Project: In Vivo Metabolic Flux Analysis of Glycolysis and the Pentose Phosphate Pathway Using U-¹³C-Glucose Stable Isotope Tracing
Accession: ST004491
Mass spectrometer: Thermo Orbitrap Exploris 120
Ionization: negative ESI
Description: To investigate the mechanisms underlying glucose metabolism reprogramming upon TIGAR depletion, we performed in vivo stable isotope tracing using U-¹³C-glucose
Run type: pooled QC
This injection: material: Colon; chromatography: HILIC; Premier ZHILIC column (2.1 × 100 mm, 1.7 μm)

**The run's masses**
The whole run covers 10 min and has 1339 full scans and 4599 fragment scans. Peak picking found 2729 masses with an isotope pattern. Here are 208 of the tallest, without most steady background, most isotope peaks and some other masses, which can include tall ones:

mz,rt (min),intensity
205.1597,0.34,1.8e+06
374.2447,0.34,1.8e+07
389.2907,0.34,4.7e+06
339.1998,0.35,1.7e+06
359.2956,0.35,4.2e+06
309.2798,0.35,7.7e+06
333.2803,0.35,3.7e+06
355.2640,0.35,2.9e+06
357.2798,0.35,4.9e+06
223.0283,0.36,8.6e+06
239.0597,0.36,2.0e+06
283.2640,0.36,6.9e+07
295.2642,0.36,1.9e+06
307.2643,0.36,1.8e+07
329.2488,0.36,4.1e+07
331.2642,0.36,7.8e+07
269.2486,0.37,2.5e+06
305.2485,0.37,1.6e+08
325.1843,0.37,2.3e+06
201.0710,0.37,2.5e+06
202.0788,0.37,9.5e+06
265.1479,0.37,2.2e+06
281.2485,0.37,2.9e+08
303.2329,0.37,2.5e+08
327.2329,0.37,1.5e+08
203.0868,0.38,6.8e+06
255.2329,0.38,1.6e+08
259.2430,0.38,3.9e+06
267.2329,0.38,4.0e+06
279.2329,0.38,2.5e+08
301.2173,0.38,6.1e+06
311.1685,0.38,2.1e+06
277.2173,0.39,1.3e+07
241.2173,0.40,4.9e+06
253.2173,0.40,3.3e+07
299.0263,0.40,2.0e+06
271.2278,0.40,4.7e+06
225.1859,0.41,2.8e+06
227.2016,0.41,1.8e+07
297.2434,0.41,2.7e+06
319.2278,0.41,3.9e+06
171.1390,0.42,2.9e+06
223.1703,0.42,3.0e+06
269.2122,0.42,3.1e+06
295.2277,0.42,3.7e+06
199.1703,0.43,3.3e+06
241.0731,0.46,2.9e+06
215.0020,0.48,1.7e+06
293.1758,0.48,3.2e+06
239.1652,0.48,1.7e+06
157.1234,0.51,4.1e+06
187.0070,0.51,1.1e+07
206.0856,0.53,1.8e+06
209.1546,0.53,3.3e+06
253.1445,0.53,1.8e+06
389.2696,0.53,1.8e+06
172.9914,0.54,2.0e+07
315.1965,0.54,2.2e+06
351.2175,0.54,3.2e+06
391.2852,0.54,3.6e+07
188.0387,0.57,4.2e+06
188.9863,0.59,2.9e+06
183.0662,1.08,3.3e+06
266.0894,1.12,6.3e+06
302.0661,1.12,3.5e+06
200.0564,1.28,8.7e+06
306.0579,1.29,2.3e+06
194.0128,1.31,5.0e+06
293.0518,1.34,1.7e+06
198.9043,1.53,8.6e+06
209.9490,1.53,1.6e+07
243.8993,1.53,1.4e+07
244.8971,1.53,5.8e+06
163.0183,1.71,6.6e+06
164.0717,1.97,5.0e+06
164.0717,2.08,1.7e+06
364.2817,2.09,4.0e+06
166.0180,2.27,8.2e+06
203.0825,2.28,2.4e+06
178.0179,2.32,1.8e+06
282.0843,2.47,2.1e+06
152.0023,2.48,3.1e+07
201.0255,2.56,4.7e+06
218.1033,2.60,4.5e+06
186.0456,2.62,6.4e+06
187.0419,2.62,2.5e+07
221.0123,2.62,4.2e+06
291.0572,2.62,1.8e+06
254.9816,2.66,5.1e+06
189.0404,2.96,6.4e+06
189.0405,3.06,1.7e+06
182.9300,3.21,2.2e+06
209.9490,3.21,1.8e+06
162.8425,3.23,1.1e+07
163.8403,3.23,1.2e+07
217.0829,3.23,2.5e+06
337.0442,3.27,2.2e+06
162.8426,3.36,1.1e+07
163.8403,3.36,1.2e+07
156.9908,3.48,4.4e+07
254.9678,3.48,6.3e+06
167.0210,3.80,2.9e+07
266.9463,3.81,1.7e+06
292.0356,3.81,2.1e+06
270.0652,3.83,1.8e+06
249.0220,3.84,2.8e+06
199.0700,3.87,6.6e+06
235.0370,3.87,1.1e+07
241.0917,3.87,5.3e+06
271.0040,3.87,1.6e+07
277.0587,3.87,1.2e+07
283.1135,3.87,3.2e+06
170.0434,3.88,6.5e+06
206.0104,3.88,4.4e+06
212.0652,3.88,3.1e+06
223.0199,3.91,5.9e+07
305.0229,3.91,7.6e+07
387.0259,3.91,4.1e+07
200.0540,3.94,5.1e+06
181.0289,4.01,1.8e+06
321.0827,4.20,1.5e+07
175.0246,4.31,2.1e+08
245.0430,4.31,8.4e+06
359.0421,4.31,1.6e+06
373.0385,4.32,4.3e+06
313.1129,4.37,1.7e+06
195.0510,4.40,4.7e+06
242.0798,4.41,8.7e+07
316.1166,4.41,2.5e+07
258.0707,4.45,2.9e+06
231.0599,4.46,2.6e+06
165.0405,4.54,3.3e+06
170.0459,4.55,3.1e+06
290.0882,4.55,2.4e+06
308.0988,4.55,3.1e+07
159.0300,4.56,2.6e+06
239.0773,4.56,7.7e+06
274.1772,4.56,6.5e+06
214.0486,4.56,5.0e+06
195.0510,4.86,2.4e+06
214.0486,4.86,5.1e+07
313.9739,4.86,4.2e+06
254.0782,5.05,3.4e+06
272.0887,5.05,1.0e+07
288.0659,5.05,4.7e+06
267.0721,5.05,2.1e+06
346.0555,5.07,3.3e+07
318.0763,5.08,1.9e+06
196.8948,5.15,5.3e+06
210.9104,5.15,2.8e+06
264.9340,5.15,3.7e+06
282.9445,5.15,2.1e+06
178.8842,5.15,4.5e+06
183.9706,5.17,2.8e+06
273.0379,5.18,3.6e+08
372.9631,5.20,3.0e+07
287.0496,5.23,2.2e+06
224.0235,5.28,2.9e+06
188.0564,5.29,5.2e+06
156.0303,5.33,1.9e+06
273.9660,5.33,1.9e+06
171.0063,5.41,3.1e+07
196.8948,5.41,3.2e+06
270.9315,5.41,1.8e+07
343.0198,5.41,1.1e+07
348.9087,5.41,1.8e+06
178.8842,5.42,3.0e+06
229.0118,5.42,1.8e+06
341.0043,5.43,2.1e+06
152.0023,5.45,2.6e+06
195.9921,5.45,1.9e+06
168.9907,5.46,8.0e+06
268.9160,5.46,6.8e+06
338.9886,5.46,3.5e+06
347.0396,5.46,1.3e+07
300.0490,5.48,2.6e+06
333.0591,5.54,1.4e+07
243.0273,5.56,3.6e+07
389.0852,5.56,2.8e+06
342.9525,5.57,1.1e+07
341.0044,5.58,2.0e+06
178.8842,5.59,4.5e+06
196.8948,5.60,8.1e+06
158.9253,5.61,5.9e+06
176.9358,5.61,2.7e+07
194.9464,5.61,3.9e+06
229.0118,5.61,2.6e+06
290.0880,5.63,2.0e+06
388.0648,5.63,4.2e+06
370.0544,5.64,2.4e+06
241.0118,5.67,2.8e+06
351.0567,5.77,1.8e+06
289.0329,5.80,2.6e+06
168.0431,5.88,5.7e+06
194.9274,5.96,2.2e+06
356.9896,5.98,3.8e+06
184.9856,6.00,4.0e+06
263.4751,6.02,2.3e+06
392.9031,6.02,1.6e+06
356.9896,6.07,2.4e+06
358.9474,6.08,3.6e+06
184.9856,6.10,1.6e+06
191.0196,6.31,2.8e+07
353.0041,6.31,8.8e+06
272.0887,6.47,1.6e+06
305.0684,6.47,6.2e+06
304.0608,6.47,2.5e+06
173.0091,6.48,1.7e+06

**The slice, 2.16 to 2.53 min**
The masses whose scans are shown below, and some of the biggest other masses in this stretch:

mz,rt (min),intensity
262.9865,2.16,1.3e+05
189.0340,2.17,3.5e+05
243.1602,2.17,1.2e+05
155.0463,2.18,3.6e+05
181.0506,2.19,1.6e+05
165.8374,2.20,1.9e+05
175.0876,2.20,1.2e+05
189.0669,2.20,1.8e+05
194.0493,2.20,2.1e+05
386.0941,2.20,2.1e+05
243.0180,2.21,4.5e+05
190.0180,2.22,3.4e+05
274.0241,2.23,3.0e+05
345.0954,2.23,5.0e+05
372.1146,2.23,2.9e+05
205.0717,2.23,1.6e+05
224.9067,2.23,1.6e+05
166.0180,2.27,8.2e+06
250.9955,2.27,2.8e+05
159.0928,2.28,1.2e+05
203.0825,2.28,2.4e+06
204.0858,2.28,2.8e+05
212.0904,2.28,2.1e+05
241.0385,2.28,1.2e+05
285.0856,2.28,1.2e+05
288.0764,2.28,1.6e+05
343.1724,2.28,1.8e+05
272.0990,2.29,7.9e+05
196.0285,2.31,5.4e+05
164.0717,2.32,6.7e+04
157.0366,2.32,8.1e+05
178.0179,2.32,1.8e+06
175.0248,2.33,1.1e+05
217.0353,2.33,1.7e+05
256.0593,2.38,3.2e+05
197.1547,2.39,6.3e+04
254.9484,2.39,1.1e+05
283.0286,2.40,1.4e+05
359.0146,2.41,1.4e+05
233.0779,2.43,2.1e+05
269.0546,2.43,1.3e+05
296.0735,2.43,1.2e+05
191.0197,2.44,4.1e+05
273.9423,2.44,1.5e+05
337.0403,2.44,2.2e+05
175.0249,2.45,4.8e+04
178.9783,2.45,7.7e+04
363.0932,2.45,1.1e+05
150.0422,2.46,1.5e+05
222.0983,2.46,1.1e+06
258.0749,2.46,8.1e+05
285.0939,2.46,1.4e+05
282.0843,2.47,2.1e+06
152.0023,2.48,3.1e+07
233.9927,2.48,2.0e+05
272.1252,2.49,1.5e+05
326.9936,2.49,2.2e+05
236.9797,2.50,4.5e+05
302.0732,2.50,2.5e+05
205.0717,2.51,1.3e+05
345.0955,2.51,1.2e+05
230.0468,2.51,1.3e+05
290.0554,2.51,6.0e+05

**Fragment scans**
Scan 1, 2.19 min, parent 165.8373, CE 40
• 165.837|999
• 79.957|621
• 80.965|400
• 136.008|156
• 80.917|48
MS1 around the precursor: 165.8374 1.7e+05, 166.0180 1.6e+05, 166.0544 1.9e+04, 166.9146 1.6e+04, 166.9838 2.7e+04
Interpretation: Reads as inorganic or metal-containing ion. (p = 0.65) The spectrum may be mixed.

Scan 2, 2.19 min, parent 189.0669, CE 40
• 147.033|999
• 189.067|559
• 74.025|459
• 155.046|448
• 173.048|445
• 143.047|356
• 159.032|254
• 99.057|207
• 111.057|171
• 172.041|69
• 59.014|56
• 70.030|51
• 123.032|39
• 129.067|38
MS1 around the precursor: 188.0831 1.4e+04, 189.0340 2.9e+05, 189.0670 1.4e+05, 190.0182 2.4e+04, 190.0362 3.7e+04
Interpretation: Best ion formula, uncertain: C10H9N2O2-. (p = 0.84) The spectrum may be mixed.

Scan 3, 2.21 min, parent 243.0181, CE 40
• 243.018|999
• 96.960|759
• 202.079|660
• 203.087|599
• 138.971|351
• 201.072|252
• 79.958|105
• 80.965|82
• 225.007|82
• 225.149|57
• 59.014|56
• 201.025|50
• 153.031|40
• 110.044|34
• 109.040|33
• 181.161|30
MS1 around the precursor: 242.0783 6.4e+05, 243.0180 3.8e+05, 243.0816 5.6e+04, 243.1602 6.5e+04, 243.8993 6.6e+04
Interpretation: Losses from the precursor: H2O to 225.007, C6H10O4 to 96.960, C6H10O5 to 80.965. Fragments: 225.007 C6H9O7S-, 138.971 C2H3O5S-, 96.960 HO4S-, 80.965 HO3S-, 59.014 C2H3O2-. C6H11O8S-; most likely C6H12O8S as [M-H]-. No structure assigned.

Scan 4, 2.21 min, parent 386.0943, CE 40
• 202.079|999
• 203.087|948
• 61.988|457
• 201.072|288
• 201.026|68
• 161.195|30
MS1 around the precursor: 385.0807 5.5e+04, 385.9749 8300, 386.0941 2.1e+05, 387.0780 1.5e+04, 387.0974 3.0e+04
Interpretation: Losses from the precursor: C12H20O10 to 61.988. Candidate ion formulas, none certain: C15H21N3O5PS- 0.16. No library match.

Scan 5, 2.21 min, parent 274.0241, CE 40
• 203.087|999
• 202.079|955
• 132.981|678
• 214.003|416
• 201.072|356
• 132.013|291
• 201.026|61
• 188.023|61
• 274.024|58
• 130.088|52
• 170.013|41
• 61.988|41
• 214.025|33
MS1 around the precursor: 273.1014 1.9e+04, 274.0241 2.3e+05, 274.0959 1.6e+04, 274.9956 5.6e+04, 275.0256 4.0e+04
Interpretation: Losses from the precursor: C2H4O2 to 214.003. No formula scored well. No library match.

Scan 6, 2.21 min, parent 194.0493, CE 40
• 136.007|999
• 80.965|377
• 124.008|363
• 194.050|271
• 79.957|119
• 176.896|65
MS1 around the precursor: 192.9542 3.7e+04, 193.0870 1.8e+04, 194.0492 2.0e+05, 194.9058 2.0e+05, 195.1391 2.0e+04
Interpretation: C6H12NO4S-; most likely C6H13NO4S as [M-H]-. No structure assigned. (p = 1.00). Likely class: Organic sulfonic acids and derivatives.
Structure candidates for C6H13NO4S [M-H]-, most likely first:
CC(=O)CCNCCS(=O)(=O)O (in silico), p=23%
none of these, p=77%

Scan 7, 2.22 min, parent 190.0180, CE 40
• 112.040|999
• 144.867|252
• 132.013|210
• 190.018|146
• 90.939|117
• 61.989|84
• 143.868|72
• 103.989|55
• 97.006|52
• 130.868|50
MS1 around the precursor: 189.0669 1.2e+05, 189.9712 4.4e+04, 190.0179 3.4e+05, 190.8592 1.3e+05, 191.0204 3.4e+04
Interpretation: Fragment formulas: 132.013 C4H6NO2S-, 112.040 C5H6NO2-. Best ion formula, uncertain: C6H8NO4S-. (p = 0.75) Likely class: Carboxylic acids and derivatives.

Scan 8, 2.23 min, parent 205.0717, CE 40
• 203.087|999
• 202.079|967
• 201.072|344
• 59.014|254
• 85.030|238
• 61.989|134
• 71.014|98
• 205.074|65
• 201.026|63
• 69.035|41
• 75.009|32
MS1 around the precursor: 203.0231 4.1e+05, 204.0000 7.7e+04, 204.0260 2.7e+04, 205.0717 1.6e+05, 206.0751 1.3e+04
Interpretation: Losses from the precursor: C6H10O4 to 59.014. By mass alone: 85.030 C4H5O2-, 71.014 C3H3O2-, 59.014 C2H3O2-. No formula scored well. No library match.

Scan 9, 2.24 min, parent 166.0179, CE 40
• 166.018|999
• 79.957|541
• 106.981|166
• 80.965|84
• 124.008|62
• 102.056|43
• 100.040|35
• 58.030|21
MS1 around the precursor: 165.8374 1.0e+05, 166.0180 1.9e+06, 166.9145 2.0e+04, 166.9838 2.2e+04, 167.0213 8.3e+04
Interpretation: Assigned product ions: 106.981 C2H3O3S-, 80.965 HO3S-. Composition C4H8NO4S-; not identified further. (p = 1.00) Likely class: Organic sulfonic acids and derivatives.

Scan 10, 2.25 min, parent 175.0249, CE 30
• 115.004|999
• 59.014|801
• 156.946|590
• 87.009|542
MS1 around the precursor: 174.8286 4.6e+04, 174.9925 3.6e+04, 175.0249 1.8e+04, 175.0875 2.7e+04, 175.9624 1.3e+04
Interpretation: Composition C6H7O6-; not identified further. (p = 0.90)

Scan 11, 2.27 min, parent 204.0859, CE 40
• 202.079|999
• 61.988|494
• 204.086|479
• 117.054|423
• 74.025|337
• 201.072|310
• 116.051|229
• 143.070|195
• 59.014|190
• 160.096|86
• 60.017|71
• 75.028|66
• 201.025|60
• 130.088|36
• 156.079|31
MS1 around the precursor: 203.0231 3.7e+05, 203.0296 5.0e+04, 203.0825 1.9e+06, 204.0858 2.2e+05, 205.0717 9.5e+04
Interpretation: By mass alone: 116.051 C8H6N-, 74.025 C2H4NO2-, 59.014 C2H3O2-. Possible markers: 74.025 (glycinate). No formula scored well. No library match.

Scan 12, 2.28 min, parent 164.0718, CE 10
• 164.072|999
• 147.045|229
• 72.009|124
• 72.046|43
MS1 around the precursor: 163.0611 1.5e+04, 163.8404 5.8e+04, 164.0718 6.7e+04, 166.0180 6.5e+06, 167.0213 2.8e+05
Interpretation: C9H11NO2, seen as [M-H]-; assigned to Phenylalanine, NC(Cc1ccccc1)C(=O)O. (p = 0.94). Likely class: Carboxylic acids and derivatives.
Structure candidates for C9H11NO2 [M-H]-, most likely first:
Phenylalanine, NC(Cc1ccccc1)C(=O)O, p=94%
none of these, p=6%

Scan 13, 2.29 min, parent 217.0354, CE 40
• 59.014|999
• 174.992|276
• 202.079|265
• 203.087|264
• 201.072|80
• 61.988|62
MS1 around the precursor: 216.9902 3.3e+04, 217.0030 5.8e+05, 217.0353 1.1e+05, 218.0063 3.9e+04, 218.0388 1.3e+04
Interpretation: C8H9O7-; most likely C8H10O7 as [M-H]-. No structure assigned. (p = 0.99). Likely class: Carboxylic acids and derivatives.
Structure candidates for C8H10O7 [M-H]-, most likely first:
CC(=O)OCC(O)C1OC(=O)C(O)=C1O, p=8%
diacetyl 2-hydroxybutanedioate, CC(=O)OC(=O)CC(O)C(=O)OC(C)=O, p=4%
none of these, p=88%

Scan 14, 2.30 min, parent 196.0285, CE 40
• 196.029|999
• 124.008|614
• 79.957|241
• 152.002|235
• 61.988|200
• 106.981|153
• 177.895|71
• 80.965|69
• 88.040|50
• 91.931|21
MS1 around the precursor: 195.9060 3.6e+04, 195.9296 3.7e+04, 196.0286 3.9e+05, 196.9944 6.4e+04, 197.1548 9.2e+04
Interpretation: Composition C5H10NO5S-; not identified further. (p = 1.00)

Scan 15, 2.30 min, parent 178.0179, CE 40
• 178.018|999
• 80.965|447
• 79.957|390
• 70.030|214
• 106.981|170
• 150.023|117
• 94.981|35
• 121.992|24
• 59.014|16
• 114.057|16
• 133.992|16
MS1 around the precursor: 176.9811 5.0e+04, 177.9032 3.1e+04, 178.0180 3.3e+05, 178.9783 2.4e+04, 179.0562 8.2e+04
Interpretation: C5H8NO4S-; most likely C5H9NO4S as [M-H]-. No structure assigned. (p = 0.98). Likely class: Organic sulfonic acids and derivatives.
Structure candidates for C5H9NO4S [M-H]-, most likely first:
O=CC=CNCCS(=O)(=O)O (in silico), p=16%
2-(prop-2-enoylamino)ethanesulfonic acid, C=CC(=O)NCCS(=O)(=O)O, p=6%
C=CN(C=O)CCS(=O)(=O)O (in silico), p=4%
none of these, p=74%

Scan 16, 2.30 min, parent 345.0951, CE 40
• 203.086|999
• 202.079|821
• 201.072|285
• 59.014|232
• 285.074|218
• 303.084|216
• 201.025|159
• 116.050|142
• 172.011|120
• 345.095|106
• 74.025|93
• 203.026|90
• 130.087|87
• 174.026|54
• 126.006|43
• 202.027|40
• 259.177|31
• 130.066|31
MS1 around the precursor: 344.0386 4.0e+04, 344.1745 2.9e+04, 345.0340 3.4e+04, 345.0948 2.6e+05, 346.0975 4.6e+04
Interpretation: Losses from the precursor: C2H2O to 303.084, C2H4O2 to 285.074. By mass alone: 130.087 C6H12NO2-, 116.050 C8H6N-, 74.025 C2H4NO2-, 59.014 C2H3O2-. Candidate ion formulas, none certain: C14H21N2O4S2- 0.36. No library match.

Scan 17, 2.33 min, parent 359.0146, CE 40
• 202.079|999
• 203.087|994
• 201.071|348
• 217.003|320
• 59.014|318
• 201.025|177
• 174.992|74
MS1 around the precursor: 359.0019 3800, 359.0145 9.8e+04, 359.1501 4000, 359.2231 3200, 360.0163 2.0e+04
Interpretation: By mass alone: 59.014 C2H3O2-. Candidate ion formulas, none certain: C18H12ClO4S- 0.14. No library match.

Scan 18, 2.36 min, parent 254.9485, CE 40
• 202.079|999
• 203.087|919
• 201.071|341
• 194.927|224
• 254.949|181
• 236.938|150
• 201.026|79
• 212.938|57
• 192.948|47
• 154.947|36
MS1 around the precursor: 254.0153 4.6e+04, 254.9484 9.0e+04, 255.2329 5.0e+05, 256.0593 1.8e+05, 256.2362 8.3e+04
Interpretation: No formula scored well. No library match. The spectrum may be mixed.

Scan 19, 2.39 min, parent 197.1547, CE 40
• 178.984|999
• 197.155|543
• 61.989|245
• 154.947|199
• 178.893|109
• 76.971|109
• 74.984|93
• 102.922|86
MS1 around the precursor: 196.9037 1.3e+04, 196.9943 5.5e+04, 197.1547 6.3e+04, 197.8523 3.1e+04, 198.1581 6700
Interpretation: Best ion formula, uncertain: C12H21O2-. Some main peaks are unassigned, so the spectrum may be mixed. The spectrum may be mixed.

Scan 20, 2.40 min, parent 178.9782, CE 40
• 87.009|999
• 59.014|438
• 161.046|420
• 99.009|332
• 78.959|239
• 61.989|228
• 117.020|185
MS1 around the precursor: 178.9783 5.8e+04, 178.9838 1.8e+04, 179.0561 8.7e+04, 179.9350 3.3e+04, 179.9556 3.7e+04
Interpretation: By mass alone: 87.009 C3H3O3-, 59.014 C2H3O2-. No formula scored well. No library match. The spectrum may be mixed.

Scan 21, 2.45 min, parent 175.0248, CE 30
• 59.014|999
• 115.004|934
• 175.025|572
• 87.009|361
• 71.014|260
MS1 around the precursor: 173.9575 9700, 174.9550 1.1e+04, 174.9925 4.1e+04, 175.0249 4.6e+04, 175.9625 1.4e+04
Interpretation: Fragment formulas: 115.004 C4H3O4-, 59.014 C2H3O2-. Composition C6H7O6-; not identified further. (p = 1.00) Likely class: Dihydrofurans.

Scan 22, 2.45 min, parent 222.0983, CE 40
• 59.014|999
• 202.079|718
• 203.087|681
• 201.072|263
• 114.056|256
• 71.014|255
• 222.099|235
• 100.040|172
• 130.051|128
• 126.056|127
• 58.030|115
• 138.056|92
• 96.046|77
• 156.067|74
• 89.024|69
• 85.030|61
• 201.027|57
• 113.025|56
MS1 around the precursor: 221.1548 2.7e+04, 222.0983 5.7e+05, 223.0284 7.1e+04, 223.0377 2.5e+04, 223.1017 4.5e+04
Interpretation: C8H16NO6-; most likely C8H17NO6 as [M-H]-. No structure assigned. (p = 1.00).
Structure candidates for C8H17NO6 [M-H]-, most likely first:
N-(1,3,4,5,6-pentahydroxyhexan-2-yl)acetamide, CC(=O)NC(CO)C(O)C(O)C(O)CO, p=45%
N-[(2S,3R,4R,5R)-2,3,4,5,6-pentahydroxyhexyl]acetamide, CC(=O)NCC(O)C(O)C(O)C(O)CO, p=13%
CC(=O)NCC(O)OC(CO)C(O)CO, p=6%
CC(=O)NC(CO)C(O)C(CO)OCO, p=5%
none of these, p=31%

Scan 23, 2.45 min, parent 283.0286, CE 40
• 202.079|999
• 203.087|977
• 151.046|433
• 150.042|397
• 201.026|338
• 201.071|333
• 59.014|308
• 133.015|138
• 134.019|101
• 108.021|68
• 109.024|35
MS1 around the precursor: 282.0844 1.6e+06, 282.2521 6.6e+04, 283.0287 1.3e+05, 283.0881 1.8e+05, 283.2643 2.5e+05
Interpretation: By mass alone: 59.014 C2H3O2-. No formula scored well. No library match. The spectrum may be mixed.

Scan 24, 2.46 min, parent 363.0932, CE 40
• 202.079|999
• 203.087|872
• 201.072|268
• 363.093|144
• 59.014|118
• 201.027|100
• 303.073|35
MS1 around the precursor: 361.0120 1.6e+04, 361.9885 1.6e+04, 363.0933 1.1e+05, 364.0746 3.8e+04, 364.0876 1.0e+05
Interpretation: By mass alone: 59.014 C2H3O2-. Candidate ion formulas, none certain: C18H20ClN2O2S- 0.22. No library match.

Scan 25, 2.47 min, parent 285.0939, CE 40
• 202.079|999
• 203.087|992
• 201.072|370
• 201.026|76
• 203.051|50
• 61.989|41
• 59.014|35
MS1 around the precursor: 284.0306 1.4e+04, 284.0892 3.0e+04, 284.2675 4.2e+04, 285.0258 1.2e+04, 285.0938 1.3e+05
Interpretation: Elutes with scan 22, and the two masses fit one molecule, C8H17NO6, as [M-H]- there and [M+NO3]- here. Without that clue: Candidate ion formulas, none certain: C17H14FO3- 0.27. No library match.

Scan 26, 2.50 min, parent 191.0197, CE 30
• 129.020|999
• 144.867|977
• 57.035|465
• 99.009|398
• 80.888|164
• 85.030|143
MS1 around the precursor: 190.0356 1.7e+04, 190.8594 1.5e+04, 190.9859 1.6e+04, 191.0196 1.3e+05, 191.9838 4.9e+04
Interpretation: C6H7O7-; most likely C6H8O7 as [M-H]-. No structure assigned. (p = 0.98).
Structure candidates for C6H8O7 [M-H]-, most likely first:
Citric acid, O=C(O)CC(O)(CC(=O)O)C(=O)O, p=22%
Isocitric acid, O=C(O)CC(C(=O)O)C(O)C(=O)O, p=11%
Glucaro-1,4-lactone, O=C1OC(C(O)C(=O)O)C(O)C1O, p=8%
none of these, p=59%

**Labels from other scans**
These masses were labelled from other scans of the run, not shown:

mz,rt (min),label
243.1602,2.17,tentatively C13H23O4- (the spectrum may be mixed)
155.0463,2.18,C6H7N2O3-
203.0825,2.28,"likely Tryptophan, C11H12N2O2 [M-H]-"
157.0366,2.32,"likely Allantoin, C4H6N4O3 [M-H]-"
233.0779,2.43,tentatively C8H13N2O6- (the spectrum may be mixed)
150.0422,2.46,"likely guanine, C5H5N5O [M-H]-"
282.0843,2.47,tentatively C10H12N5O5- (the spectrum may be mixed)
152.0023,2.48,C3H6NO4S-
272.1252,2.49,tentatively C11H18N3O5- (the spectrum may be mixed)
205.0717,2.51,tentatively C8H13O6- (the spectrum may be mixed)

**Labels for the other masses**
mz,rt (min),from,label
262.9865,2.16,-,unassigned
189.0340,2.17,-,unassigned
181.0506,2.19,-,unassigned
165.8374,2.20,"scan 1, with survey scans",probably an isotope peak of 163.8403
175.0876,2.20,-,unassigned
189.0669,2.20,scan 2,tentatively C10H9N2O2- (the spectrum may be mixed)
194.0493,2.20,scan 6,probably C6H13NO4S [M-H]-
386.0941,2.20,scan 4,unassigned
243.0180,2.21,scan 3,probably C6H12O8S [M-H]-
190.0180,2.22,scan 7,tentatively C6H8NO4S-
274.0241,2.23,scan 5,unassigned
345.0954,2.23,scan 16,unassigned
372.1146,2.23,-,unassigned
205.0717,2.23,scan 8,unassigned
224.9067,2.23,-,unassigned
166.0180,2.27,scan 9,C4H8NO4S-
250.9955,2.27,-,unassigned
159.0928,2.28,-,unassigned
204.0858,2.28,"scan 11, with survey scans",probably an isotope peak of 203.0825
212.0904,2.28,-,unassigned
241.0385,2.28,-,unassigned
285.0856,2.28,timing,probably [M-H+CH3COONa]- of the molecule that gives 203.0825 (likely Tryptophan)
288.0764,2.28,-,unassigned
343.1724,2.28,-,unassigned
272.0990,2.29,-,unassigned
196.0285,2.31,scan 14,C5H10NO5S-
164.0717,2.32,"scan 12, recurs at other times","Phenylalanine, C9H11NO2 [M-H]- (perhaps background, or a peak's tail)"
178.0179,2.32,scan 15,probably C5H9NO4S [M-H]-
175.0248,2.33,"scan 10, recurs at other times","C6H7O6- (perhaps background, or a peak's tail)"
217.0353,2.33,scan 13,probably C8H10O7 [M-H]-
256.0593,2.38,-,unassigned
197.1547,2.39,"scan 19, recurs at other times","tentatively C12H21O2- (the spectrum may be mixed) (perhaps background, or a peak's tail)"
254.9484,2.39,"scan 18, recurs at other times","unassigned (perhaps background, or a peak's tail)"
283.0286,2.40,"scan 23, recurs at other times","unassigned (perhaps background, or a peak's tail)"
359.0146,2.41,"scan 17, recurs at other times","unassigned (perhaps background, or a peak's tail)"
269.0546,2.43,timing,probably [M+Cl]- of the molecule that gives 233.0779 (tentatively C8H14N2O6)
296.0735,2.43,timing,probably [M+NO3]- of the molecule that gives 233.0779 (tentatively C8H14N2O6)
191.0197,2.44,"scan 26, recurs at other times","probably C6H8O7 [M-H]- (perhaps background, or a peak's tail)"
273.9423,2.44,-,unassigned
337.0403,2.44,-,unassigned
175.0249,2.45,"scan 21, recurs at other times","C6H7O6- (perhaps background, or a peak's tail)"
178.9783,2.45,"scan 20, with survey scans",probably an isotope peak of 176.9810
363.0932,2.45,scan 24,unassigned
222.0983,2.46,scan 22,probably C8H17NO6 [M-H]-
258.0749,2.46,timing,probably [M+Cl]- of the molecule that gives 222.0983 (C8H17NO6)
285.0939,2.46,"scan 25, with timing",probably [M+NO3]- of the molecule that gives 222.0983 (C8H17NO6)
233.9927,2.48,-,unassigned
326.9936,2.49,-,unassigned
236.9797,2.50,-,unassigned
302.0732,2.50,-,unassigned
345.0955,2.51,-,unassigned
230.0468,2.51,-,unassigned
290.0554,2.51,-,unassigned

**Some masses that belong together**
- At 2.28 min, 2 masses probably come from one molecule, likely Tryptophan (C11H12N2O2): 203.0825 [M-H]- and 285.0856 [M-H+CH3COONa]-.
- At 2.43 min, 3 masses probably come from one molecule, C8H14N2O6: 233.0779 [M-H]-, 269.0546 [M+Cl]- and 296.0735 [M+NO3]-.
- At 2.46 min, 3 masses probably come from one molecule, C8H17NO6: 222.0983 [M-H]-, 258.0749 [M+Cl]- and 285.0939 [M+NO3]-.